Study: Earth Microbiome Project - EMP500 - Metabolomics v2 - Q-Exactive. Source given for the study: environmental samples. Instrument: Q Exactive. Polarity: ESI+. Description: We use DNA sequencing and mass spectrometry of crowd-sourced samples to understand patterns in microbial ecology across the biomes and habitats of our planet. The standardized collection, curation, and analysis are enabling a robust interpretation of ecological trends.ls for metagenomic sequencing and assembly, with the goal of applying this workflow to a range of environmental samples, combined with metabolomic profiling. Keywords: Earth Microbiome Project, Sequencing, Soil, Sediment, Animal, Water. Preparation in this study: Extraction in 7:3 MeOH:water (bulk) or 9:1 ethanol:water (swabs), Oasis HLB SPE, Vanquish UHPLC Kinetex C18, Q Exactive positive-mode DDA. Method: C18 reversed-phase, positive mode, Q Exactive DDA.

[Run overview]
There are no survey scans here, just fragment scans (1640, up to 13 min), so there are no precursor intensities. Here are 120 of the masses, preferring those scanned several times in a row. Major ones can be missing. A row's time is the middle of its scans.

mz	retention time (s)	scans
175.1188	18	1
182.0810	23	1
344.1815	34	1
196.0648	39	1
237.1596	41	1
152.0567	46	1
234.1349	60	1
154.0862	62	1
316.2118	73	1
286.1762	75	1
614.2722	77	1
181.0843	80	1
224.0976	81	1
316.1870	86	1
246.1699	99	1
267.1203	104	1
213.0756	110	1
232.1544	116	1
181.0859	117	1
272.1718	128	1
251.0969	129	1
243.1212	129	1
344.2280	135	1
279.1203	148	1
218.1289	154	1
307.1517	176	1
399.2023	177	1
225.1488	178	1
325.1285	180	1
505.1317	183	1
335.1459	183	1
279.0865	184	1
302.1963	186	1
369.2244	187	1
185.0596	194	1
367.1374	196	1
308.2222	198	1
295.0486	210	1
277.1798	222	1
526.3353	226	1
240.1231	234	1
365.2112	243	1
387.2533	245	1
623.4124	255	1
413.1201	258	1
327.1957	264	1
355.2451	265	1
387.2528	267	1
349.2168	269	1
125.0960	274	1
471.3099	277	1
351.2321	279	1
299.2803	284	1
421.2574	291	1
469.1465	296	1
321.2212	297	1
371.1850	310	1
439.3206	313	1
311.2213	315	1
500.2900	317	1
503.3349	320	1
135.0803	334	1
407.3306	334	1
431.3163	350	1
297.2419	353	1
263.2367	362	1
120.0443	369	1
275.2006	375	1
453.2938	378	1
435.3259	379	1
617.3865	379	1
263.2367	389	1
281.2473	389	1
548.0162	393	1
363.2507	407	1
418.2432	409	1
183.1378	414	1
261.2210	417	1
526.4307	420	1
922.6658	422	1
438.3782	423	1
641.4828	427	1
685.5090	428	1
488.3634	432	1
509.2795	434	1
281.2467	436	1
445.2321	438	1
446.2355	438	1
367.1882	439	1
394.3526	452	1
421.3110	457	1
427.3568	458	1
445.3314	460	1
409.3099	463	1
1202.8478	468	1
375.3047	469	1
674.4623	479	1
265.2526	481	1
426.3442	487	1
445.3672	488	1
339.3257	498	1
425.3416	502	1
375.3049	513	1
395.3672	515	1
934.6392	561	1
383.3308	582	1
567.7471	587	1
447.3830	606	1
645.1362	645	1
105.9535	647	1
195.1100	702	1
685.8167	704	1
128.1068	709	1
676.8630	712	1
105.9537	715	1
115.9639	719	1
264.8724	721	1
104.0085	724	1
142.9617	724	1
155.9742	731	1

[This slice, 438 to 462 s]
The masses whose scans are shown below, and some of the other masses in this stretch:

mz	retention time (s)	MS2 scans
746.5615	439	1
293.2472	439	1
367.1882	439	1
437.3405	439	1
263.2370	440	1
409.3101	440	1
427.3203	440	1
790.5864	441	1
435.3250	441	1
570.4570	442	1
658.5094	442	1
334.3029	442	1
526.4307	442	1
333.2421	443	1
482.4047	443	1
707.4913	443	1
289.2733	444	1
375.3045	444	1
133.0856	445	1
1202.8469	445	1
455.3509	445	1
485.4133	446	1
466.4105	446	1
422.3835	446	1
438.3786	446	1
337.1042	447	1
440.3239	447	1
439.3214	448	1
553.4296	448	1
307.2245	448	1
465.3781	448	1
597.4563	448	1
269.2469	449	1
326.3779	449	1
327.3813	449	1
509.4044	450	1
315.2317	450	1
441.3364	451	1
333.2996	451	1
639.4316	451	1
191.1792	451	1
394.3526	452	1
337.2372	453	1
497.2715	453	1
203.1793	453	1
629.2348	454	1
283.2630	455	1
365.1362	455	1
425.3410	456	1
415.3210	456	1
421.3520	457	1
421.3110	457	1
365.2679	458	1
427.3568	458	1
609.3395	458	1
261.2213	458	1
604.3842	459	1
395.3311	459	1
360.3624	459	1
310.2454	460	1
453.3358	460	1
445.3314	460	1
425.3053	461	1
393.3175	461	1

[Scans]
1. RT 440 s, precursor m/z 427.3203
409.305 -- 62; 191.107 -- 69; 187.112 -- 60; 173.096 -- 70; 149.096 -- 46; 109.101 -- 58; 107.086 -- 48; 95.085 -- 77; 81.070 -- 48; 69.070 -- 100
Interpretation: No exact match. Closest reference: Ergosterol peroxide, CC(C)C(C)C=CC(C)C1CCC2C1(C)CCC1C23C=CC2(CC(O)CCC12C)OO3 ([M+H]+ 429.3363), shifted by -2.0157 (-H2). So [M+H]+ of C28H42O3. Suggests two fewer hydrogens (one more ring or double bond). Treat the relationship as a lead only.
Annotated peaks: m/z 69.070 C5H9+ | m/z 81.070 C6H9+ | m/z 95.085 C7H11+ | m/z 107.086 C8H11+ | m/z 109.101 C8H13+ | m/z 149.096 C10H13O+ | m/z 173.096 C12H13O+ | m/z 187.112 C13H15O+ | m/z 191.107 C12H15O2+

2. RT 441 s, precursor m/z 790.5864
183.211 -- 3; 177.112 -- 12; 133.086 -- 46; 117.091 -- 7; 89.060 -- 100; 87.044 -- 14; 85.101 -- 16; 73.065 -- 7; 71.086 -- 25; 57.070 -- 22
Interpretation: Likely formula C39H80O14 ([M+NH4]+, ion C39H84NO14+).
Annotated peaks: m/z 57.070 C4H9+ | m/z 71.086 C5H11+ | m/z 73.065 C4H9O+ | m/z 85.101 C6H13+ | m/z 87.044 C4H7O2+ | m/z 89.060 C4H9O2+ | m/z 117.091 C6H13O2+ | m/z 133.086 C6H13O3+ | m/z 177.112 C8H17O4+
Structure candidates for C39H80O14 [M+NH4]+, most likely first: CCCCCCCCCCCCCOCCOCCOCCOCCOCCOCCOCCOCCOCCOCCOCCOCCOCCO (0.26) | CC(C)CCCCCCCCCCOCCOCCOCCOCCOCCOCCOCCOCCOCCOCCOCCOCCOCCO (0.05) | something else (0.69)

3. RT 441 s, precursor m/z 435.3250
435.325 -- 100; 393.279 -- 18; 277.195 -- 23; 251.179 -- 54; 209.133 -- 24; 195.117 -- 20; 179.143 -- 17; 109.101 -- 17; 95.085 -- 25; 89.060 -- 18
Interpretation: Composition C30H43O2+; not identified further.
Annotated peaks: m/z 95.085 C7H11+ | m/z 109.101 C8H13+ | m/z 179.143 C12H19O+ | m/z 195.117 C15H15+ | m/z 209.133 C16H17+ | m/z 251.179 C19H23+ | m/z 277.195 C21H25+ | m/z 393.279 C27H37O2+ loss of C3H6 | m/z 435.325 C30H43O2+ (precursor)

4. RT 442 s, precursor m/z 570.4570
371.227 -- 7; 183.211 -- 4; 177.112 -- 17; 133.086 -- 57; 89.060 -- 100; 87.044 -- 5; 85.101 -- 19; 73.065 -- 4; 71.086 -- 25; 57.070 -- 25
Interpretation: [M+NH4]+ of C29H60O9; a weak lead is CCCCCCCCCCCCCOCCOCCOCCOCCOCCOCCOCCOCCO or something close to it.
Annotated peaks: m/z 57.070 C4H9+ | m/z 71.086 C5H11+ | m/z 85.101 C6H13+ | m/z 87.044 C4H7O2+ | m/z 89.060 C4H9O2+ | m/z 133.086 C6H13O3+ | m/z 177.112 C8H17O4+ | m/z 183.211 C13H27+ | m/z 371.227 C16H35O9+
Structure candidates for C29H60O9 [M+NH4]+, most likely first: CCCCCCCCCCCCCOCCOCCOCCOCCOCCOCCOCCOCCO (0.41) | CC(C)CCCCCCCCCCOCCOCCOCCOCCOCCOCCOCCOCCO (0.10) | something else (0.49)

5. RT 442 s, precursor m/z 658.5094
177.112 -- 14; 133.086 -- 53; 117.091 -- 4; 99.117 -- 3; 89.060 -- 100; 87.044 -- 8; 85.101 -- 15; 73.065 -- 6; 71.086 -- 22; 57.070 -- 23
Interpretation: [M+NH4]+ of C33H68O11; a weak lead is C13-Alcohol-10-ethoxylate, CCCCCCCCCCCCCOCCOCCOCCOCCOCCOCCOCCOCCOCCOCCO or something close to it.
Annotated peaks: m/z 57.070 C4H9+ | m/z 71.086 C5H11+ | m/z 73.065 C4H9O+ | m/z 85.101 C6H13+ | m/z 87.044 C4H7O2+ | m/z 89.060 C4H9O2+ | m/z 117.091 C6H13O2+ | m/z 133.086 C6H13O3+ | m/z 177.112 C8H17O4+
Structure candidates for C33H68O11 [M+NH4]+, most likely first: C13-Alcohol-10-ethoxylate, CCCCCCCCCCCCCOCCOCCOCCOCCOCCOCCOCCOCCOCCOCCO (0.38) | CC(C)CCCCCCCCCCOCCOCCOCCOCCOCCOCCOCCOCCOCCOCCO (0.04) | something else (0.58)

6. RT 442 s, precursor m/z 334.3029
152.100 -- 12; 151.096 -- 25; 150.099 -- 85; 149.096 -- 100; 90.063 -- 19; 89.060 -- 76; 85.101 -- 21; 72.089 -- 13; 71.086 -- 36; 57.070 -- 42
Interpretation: Best ion formula, uncertain: C19H41O4+. What was isolated is the M+1 isotope of that ion.

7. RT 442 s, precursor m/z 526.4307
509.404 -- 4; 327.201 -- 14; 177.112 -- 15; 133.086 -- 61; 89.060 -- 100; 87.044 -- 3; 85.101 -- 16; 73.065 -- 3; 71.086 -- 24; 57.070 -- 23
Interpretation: [M+NH4]+ of C27H56O8; a weak lead is CCCCCCCCCCCCCOCCOCCOCCOCCOCCOCCOCCO or something close to it.
Annotated peaks: m/z 57.070 C4H9+ | m/z 71.086 C5H11+ | m/z 85.101 C6H13+ | m/z 327.201 C14H31O8+

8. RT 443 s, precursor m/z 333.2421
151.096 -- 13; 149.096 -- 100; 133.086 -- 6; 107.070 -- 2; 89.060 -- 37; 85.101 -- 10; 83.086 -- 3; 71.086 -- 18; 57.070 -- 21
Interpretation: Composition C21H33O3+; not identified further.
Annotated peaks: m/z 57.070 C4H9+ | m/z 71.086 C5H11+ | m/z 85.101 C6H13+ | m/z 149.096 C10H13O+

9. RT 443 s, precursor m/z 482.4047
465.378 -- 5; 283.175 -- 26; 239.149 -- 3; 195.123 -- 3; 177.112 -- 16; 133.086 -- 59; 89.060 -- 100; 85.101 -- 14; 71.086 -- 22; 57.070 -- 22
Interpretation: Likely formula C25H52O7 ([M+NH4]+, ion C25H56NO7+).
Annotated peaks: m/z 57.070 C4H9+ | m/z 71.086 C5H11+ | m/z 85.101 C6H13+ | m/z 283.175 C12H27O7+ | m/z 465.378 C25H53O7+ loss of NH3

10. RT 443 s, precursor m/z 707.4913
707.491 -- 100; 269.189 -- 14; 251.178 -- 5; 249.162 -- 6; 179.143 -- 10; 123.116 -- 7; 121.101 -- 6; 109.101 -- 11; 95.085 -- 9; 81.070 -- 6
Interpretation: Likely formula C35H72O12 ([M+Na]+, ion C35H72NaO12+). Another ion of the same compound would help confirm this.
Annotated peaks: m/z 81.070 C6H9+ | m/z 95.085 C7H11+ | m/z 109.101 C8H13+ | m/z 123.116 C9H15+ | m/z 179.143 C12H19O+ | m/z 269.189 C19H25O+ | m/z 707.491 C35H72NaO12+ (precursor)

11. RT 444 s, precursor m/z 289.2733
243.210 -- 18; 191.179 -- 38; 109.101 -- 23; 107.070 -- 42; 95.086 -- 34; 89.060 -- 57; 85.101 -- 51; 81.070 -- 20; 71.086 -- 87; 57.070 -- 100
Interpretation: Likely formula C17H36O3 ([M+H]+, ion C17H37O3+).
Annotated peaks: m/z 57.070 C4H9+ | m/z 71.086 C5H11+ | m/z 81.070 C6H9+ | m/z 85.101 C6H13+ | m/z 95.086 C7H11+ | m/z 107.070 C4H11O3+ | m/z 109.101 C8H13+ | m/z 191.179 C14H23+

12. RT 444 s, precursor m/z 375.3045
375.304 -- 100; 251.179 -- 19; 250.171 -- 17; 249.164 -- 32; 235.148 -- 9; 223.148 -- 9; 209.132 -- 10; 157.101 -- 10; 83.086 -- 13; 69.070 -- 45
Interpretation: Composition C28H39+; not identified further.
Annotated peaks: m/z 69.070 C5H9+ | m/z 83.086 C6H11+ | m/z 157.101 C12H13+ | m/z 209.132 C16H17+ | m/z 223.148 C17H19+ | m/z 235.148 C18H19+ | m/z 249.164 C19H21+ | m/z 250.171 C19H22+• | m/z 251.179 C19H23+ | m/z 375.304 C28H39+ (precursor)

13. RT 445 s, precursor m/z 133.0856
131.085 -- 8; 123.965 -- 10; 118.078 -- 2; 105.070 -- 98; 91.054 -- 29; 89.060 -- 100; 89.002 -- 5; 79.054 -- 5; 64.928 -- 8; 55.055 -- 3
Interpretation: Composition C6H13O3+; not identified further. Possibly formed in the source.

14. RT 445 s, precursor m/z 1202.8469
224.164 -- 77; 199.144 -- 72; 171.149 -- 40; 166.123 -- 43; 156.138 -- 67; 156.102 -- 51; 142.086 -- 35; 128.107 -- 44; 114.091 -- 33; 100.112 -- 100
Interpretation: Composition C62H112N11O12+; not identified further. Likely class: Peptidomimetics.
Annotated peaks: m/z 100.112 C6H14N+ | m/z 114.091 C6H12NO+ | m/z 128.107 C7H14NO+ | m/z 142.086 C7H12NO2+ | m/z 156.102 C8H14NO2+ | m/z 156.138 C9H18NO+ | m/z 166.123 C10H16NO+ | m/z 171.149 C9H19N2O+ | m/z 199.144 C10H19N2O2+ | m/z 224.164 C13H22NO2+

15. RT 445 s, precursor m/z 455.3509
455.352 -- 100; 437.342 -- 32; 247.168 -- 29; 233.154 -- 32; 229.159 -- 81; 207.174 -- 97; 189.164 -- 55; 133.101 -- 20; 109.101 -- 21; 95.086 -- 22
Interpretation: Composition C30H47O3+; not identified further.
Annotated peaks: m/z 95.086 C7H11+ | m/z 109.101 C8H13+ | m/z 133.101 C10H13+ | m/z 189.164 C14H21+ | m/z 207.174 C14H23O+ | m/z 229.159 C16H21O+ | m/z 233.154 C15H21O2+ | m/z 247.168 C16H23O2+ | m/z 437.342 C30H45O2+ loss of H2O | m/z 455.352 C30H47O3+ (precursor)

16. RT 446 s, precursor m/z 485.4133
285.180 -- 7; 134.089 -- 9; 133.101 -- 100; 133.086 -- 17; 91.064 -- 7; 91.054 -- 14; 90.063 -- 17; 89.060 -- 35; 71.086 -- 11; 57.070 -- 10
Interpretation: Low-mass fragments fit 133.101 C10H13+, 133.086 C6H13O3+, 91.054 C7H7+, 89.060 C4H9O2+, 71.086 C5H11+, 57.070 C4H9+. Commonly read as 133.086 (polyethylene glycol unit), 89.060 (polyethylene glycol unit), though other structures fit.

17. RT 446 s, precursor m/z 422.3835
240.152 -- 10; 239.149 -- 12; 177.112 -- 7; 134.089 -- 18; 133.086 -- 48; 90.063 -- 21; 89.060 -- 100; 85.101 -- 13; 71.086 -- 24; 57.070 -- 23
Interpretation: [M+NH4]+ of C23H48O5; a weak lead is 2-[2-[2-(2-pentadecoxyethoxy)ethoxy]ethoxy]ethanol, CCCCCCCCCCCCCCCOCCOCCOCCOCCO or something close to it.
Annotated peaks: m/z 57.070 C4H9+ | m/z 71.086 C5H11+ | m/z 85.101 C6H13+

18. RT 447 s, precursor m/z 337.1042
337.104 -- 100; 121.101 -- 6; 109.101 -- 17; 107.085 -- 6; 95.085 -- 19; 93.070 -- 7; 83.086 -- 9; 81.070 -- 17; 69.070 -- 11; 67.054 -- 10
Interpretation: Likely formula C18H18O5 ([M+Na]+, ion C18H18NaO5+).
Annotated peaks: m/z 67.054 C5H7+ | m/z 69.070 C5H9+ | m/z 81.070 C6H9+ | m/z 83.086 C6H11+ | m/z 93.070 C7H9+ | m/z 95.085 C7H11+ | m/z 107.085 C8H11+ | m/z 109.101 C8H13+ | m/z 337.104 C18H18NaO5+ (precursor)

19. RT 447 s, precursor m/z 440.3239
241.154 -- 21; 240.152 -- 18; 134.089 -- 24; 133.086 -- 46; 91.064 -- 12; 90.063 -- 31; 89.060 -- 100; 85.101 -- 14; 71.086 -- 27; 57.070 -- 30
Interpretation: Best ion formula, uncertain: C29H43O3+. What was isolated is the M+1 isotope of that ion.

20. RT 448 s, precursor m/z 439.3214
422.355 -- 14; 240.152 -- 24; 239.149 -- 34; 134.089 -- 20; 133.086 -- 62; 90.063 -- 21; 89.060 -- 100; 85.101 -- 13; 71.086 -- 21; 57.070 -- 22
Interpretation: Best ion formula, uncertain: C29H43O3+. This scan alone may not settle the call.
Annotated peaks: m/z 57.070 C4H9+ | m/z 71.086 C5H11+ | m/z 85.101 C6H13+

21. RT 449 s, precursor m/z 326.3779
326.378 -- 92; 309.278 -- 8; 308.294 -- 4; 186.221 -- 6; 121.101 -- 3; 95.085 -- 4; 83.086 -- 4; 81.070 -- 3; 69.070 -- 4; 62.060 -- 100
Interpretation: Composition C22H48N+; not identified further. This scan alone may not settle the call.

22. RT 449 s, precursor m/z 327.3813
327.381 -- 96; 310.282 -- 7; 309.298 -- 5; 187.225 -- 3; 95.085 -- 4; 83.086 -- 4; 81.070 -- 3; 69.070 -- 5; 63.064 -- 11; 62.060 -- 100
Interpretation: Best ion formula, uncertain: C22H48N+. What was isolated is the M+1 isotope of that ion.

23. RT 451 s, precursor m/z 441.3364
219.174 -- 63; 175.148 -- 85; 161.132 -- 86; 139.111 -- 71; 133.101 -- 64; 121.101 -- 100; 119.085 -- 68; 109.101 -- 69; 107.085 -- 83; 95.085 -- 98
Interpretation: Level 3: related to the [M+H-H2O]+ ion of Trametenolic acid, CC(C)=CCCC(C(=O)O)C1CCC2(C)C3=C(CCC12C)C1(C)CCC(O)C(C)(C)C1CC3, with +O -CH2 (+1.9793 Da). Ion formula C29H45O3+. Treat the relationship as a lead only.
Annotated peaks: m/z 95.085 C7H11+ | m/z 107.085 C8H11+ | m/z 109.101 C8H13+ | m/z 119.085 C9H11+ | m/z 133.101 C10H13+ | m/z 139.111 C9H15O+ | m/z 161.132 C12H17+ | m/z 175.148 C13H19+

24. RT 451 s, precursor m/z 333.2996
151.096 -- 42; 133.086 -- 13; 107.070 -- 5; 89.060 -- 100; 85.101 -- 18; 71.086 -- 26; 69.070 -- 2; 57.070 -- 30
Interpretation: [M+H]+ of C19H40O4; a weak lead is 2-[2-(2-tridecoxyethoxy)ethoxy]ethanol, CCCCCCCCCCCCCOCCOCCOCCO or something close to it. Likely class: Organooxygen compounds.
Annotated peaks: m/z 57.070 C4H9+ | m/z 71.086 C5H11+ | m/z 85.101 C6H13+ | m/z 107.070 C4H11O3+ | m/z 151.096 C6H15O4+

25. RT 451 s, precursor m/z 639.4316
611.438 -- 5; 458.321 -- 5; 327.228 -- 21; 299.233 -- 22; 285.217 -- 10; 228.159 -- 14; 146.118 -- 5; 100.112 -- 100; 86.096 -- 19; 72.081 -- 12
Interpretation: Likely formula C33H58N4O8 ([M+H]+, ion C33H59N4O8+). Likely class: Peptidomimetics.
Annotated peaks: m/z 72.081 C4H10N+ | m/z 86.096 C5H12N+ | m/z 100.112 C6H14N+ | m/z 146.118 C7H16NO2+ | m/z 228.159 C12H22NO3+ | m/z 285.217 C15H29N2O3+ | m/z 299.233 C16H31N2O3+ | m/z 327.228 C17H31N2O4+ | m/z 458.321 C23H44N3O6+ | m/z 611.438 C32H59N4O7+ loss of CO

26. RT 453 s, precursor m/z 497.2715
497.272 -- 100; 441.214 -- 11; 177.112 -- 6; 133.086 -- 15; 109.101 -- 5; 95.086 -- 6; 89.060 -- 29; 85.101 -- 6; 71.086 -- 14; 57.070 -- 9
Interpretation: Likely formula C24H42O9 ([M+Na]+, ion C24H42NaO9+). This scan alone may not settle the call.
Annotated peaks: m/z 57.070 C4H9+ | m/z 71.086 C5H11+ | m/z 85.101 C6H13+ | m/z 89.060 C4H9O2+ | m/z 95.086 C7H11+ | m/z 109.101 C8H13+ | m/z 133.086 C6H13O3+ | m/z 177.112 C8H17O4+ | m/z 497.272 C24H42NaO9+ (precursor)

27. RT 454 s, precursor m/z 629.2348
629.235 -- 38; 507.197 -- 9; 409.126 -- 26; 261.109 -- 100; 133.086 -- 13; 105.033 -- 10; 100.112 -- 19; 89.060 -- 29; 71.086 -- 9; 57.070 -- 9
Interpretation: Likely formula C34H38O10 ([M+Na]+, ion C34H38NaO10+).
Annotated peaks: m/z 57.070 C4H9+ | m/z 71.086 C5H11+ | m/z 105.033 C7H5O+ | m/z 261.109 C13H18NaO4+ | m/z 409.126 C21H22NaO7+ | m/z 507.197 C27H32NaO8+ | m/z 629.235 C34H38NaO10+ (precursor)

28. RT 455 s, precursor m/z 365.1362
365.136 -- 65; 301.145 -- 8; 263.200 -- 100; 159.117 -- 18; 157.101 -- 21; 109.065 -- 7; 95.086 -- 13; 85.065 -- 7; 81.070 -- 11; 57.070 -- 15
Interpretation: Best ion formula, uncertain: C20H22NaO5+. This scan alone may not settle the call.

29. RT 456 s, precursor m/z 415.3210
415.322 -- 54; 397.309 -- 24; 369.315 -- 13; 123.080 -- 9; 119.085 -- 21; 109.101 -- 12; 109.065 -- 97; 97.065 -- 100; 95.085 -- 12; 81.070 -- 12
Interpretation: [M+H]+ of C27H42O3; a weak lead is Delta4-dafachronate, CC(CCCC(C)C1CCC2C3CCC4=CC(=O)CCC4(C)C3CCC12C)C(=O)O or something close to it.
Annotated peaks: m/z 81.070 C6H9+ | m/z 95.085 C7H11+ | m/z 97.065 C6H9O+ | m/z 109.065 C7H9O+ | m/z 109.101 C8H13+ | m/z 119.085 C9H11+ | m/z 123.080 C8H11O+ | m/z 369.315 C26H41O+ loss of CH2O2 | m/z 397.309 C27H41O2+ loss of H2O | m/z 415.322 C27H43O3+ (precursor)
Structure candidates for C27H42O3 [M+H]+, most likely first: Delta4-dafachronate, CC(CCCC(C)C1CCC2C3CCC4=CC(=O)CCC4(C)C3CCC12C)C(=O)O (0.35) | CC(C)CCCC(C(=O)O)C1CCC2C3CCC4=CC(=O)CCC4(C)C3CCC12C (in silico) (0.05) | something else (0.60)

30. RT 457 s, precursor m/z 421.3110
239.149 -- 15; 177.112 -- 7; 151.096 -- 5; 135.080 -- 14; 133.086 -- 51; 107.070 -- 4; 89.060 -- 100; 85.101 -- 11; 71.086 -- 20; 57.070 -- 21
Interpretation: Best ion formula, uncertain: C29H41O2+. Possibly formed in the source.
Annotated peaks: m/z 57.070 C4H9+ | m/z 71.086 C5H11+ | m/z 85.101 C6H13+ | m/z 135.080 C9H11O+

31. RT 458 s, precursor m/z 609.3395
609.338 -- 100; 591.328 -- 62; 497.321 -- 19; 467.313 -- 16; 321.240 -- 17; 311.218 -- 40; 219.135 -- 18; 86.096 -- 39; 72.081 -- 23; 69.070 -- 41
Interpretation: Mass differences fit H2O to 591.328. Low-mass fragments fit 86.096 C5H12N+, 72.081 C4H10N+, 69.070 C5H9+. Commonly read as 86.096 (leucine or isoleucine immonium), though other structures fit.

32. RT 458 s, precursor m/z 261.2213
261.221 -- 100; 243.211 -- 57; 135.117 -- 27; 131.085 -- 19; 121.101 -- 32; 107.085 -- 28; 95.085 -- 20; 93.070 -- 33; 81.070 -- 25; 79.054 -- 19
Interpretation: A weak lead: FA 18:3, C18H30O2, [M+H-H2O]+.
Annotated peaks: m/z 79.054 C6H7+ | m/z 81.070 C6H9+ | m/z 93.070 C7H9+ | m/z 95.085 C7H11+ | m/z 107.085 C8H11+ | m/z 131.085 C10H11+ | m/z 135.117 C10H15+ | m/z 243.211 C18H27+ loss of H2O | m/z 261.221 C18H29O+ (precursor)

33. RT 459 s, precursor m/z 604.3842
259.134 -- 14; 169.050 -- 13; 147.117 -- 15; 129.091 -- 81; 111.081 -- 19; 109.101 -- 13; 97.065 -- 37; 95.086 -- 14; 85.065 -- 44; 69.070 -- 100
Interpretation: [M+NH4]+ of C34H50O8; best candidate, uncertain: Tetronomycin, C=C1OC(=O)C(C(=O)C(C)C2C(C)CCCC2C=C(CO)C2OC(C=CCC3CCC(C(C)OC)O3)CCC2C)=C1O.
Annotated peaks: m/z 69.070 C5H9+ | m/z 85.065 C5H9O+ | m/z 95.086 C7H11+ | m/z 97.065 C6H9O+ | m/z 109.101 C8H13+ | m/z 111.081 C7H11O+ | m/z 129.091 C7H13O2+ | m/z 147.117 C11H15+ | m/z 169.050 C8H9O4+ | m/z 259.134 C16H19O3+
Structure candidates for C34H50O8 [M+NH4]+, most likely first: Tetronomycin, C=C1OC(=O)C(C(=O)C(C)C2C(C)CCCC2C=C(CO)C2OC(C=CCC3CCC(C(C)OC)O3)CCC2C)=C1O (0.60) | something else (0.40)

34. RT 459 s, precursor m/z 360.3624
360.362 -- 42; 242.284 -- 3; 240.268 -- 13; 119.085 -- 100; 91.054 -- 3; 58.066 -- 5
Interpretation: Composition C25H46N+; not identified further. Likely class: Benzene and substituted derivatives.
Annotated peaks: m/z 58.066 C3H8N+ | m/z 119.085 C9H11+ | m/z 240.268 C16H34N+ | m/z 360.362 C25H46N+ (precursor)

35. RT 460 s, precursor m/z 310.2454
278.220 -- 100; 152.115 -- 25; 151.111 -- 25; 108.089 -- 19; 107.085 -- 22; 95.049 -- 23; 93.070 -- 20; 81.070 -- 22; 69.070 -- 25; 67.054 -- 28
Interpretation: Composition C19H33O3+; not identified further. What was isolated is the M+1 isotope of that ion.

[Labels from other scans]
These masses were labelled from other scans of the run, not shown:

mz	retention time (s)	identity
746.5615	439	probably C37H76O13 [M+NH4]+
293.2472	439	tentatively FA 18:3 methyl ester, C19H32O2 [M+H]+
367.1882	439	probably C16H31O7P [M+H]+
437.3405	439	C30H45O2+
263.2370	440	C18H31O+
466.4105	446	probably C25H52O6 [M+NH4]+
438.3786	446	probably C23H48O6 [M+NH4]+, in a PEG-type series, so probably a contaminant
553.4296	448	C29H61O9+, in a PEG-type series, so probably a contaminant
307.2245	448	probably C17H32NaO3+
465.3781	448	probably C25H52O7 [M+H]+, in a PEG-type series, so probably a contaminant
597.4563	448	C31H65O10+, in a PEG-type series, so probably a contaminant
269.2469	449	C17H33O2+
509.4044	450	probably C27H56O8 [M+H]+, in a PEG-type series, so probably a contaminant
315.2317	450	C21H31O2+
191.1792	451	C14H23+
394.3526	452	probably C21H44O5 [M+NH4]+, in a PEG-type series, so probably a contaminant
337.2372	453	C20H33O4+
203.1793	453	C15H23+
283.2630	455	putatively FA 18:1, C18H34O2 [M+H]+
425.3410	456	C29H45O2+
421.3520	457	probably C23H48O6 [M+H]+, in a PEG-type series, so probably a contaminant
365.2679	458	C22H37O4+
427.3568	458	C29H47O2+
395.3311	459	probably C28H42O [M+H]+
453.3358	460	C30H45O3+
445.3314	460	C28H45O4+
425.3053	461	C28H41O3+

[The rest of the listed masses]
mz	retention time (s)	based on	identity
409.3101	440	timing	probably [M+H-H2O]+ of the molecule that gives 427.3203 (C28H42O3)
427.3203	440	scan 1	probably C28H42O3 [M+H]+
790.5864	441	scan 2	probably C39H80O14 [M+NH4]+
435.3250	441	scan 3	C30H43O2+
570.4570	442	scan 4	tentatively CCCCCCCCCCCCCOCCOCCOCCOCCOCCOCCOCCOCCO or an isomer, C29H60O9 [M+NH4]+, usually a lab contaminant
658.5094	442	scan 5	tentatively C13-Alcohol-10-ethoxylate or an isomer, C33H68O11 [M+NH4]+, usually a lab contaminant
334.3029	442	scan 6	perhaps an isotope peak of C19H41O4+
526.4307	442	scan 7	tentatively CCCCCCCCCCCCCOCCOCCOCCOCCOCCOCCOCCO or an isomer, C27H56O8 [M+NH4]+, usually a lab contaminant
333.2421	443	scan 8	C21H33O3+
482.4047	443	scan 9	probably C25H52O7 [M+NH4]+, in a PEG-type series, so probably a contaminant
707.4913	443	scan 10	probably C35H72O12 [M+Na]+
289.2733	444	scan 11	probably C17H36O3 [M+H]+, in a PEG-type series, so probably a contaminant
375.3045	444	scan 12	C28H39+
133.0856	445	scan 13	probably C6H13O3+
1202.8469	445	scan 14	C62H112N11O12+
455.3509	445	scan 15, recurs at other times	C30H47O3+ (perhaps background, or a peak's tail)
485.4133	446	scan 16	not assigned
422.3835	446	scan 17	tentatively 2-[2-[2-(2-pentadecoxyethoxy)ethoxy]ethoxy]ethanol or an isomer, C23H48O5 [M+NH4]+, usually a lab contaminant
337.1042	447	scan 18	probably C18H18O5 [M+Na]+
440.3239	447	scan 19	perhaps an isotope peak of C29H43O3+
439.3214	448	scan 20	tentatively C29H43O3+
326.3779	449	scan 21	probably C22H48N+
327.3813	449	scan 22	perhaps an isotope peak of C22H48N+
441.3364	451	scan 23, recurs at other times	C29H45O3+ (perhaps background, or a peak's tail)
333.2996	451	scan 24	tentatively 2-[2-(2-tridecoxyethoxy)ethoxy]ethanol or an isomer, C19H40O4 [M+H]+, usually a lab contaminant
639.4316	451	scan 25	probably C33H58N4O8 [M+H]+
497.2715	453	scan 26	probably C24H42O9 [M+Na]+
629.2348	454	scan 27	probably C34H38O10 [M+Na]+
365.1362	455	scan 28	tentatively C20H22NaO5+
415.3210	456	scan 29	tentatively Delta4-dafachronate or an isomer, C27H42O3 [M+H]+
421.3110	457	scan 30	tentatively C29H41O2+
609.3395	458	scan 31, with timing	probably [M+Na]+ of the molecule that gives 604.3842 (tentatively Tetronomycin)
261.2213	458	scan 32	tentatively FA 18:3, C18H30O2 [M+H-H2O]+
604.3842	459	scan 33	tentatively Tetronomycin, C34H50O8 [M+NH4]+
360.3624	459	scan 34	C25H46N+
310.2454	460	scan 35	perhaps an isotope peak of C19H33O3+
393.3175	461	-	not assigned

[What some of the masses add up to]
- At 440 s, 2 masses probably come from one molecule, C28H42O3: 427.3203 [M+H]+ and 409.3101 [M+H-H2O]+.
- At 459 s, 2 masses probably come from one molecule, tentatively Tetronomycin (C34H50O8): 604.3842 [M+NH4]+ and 609.3395 [M+Na]+.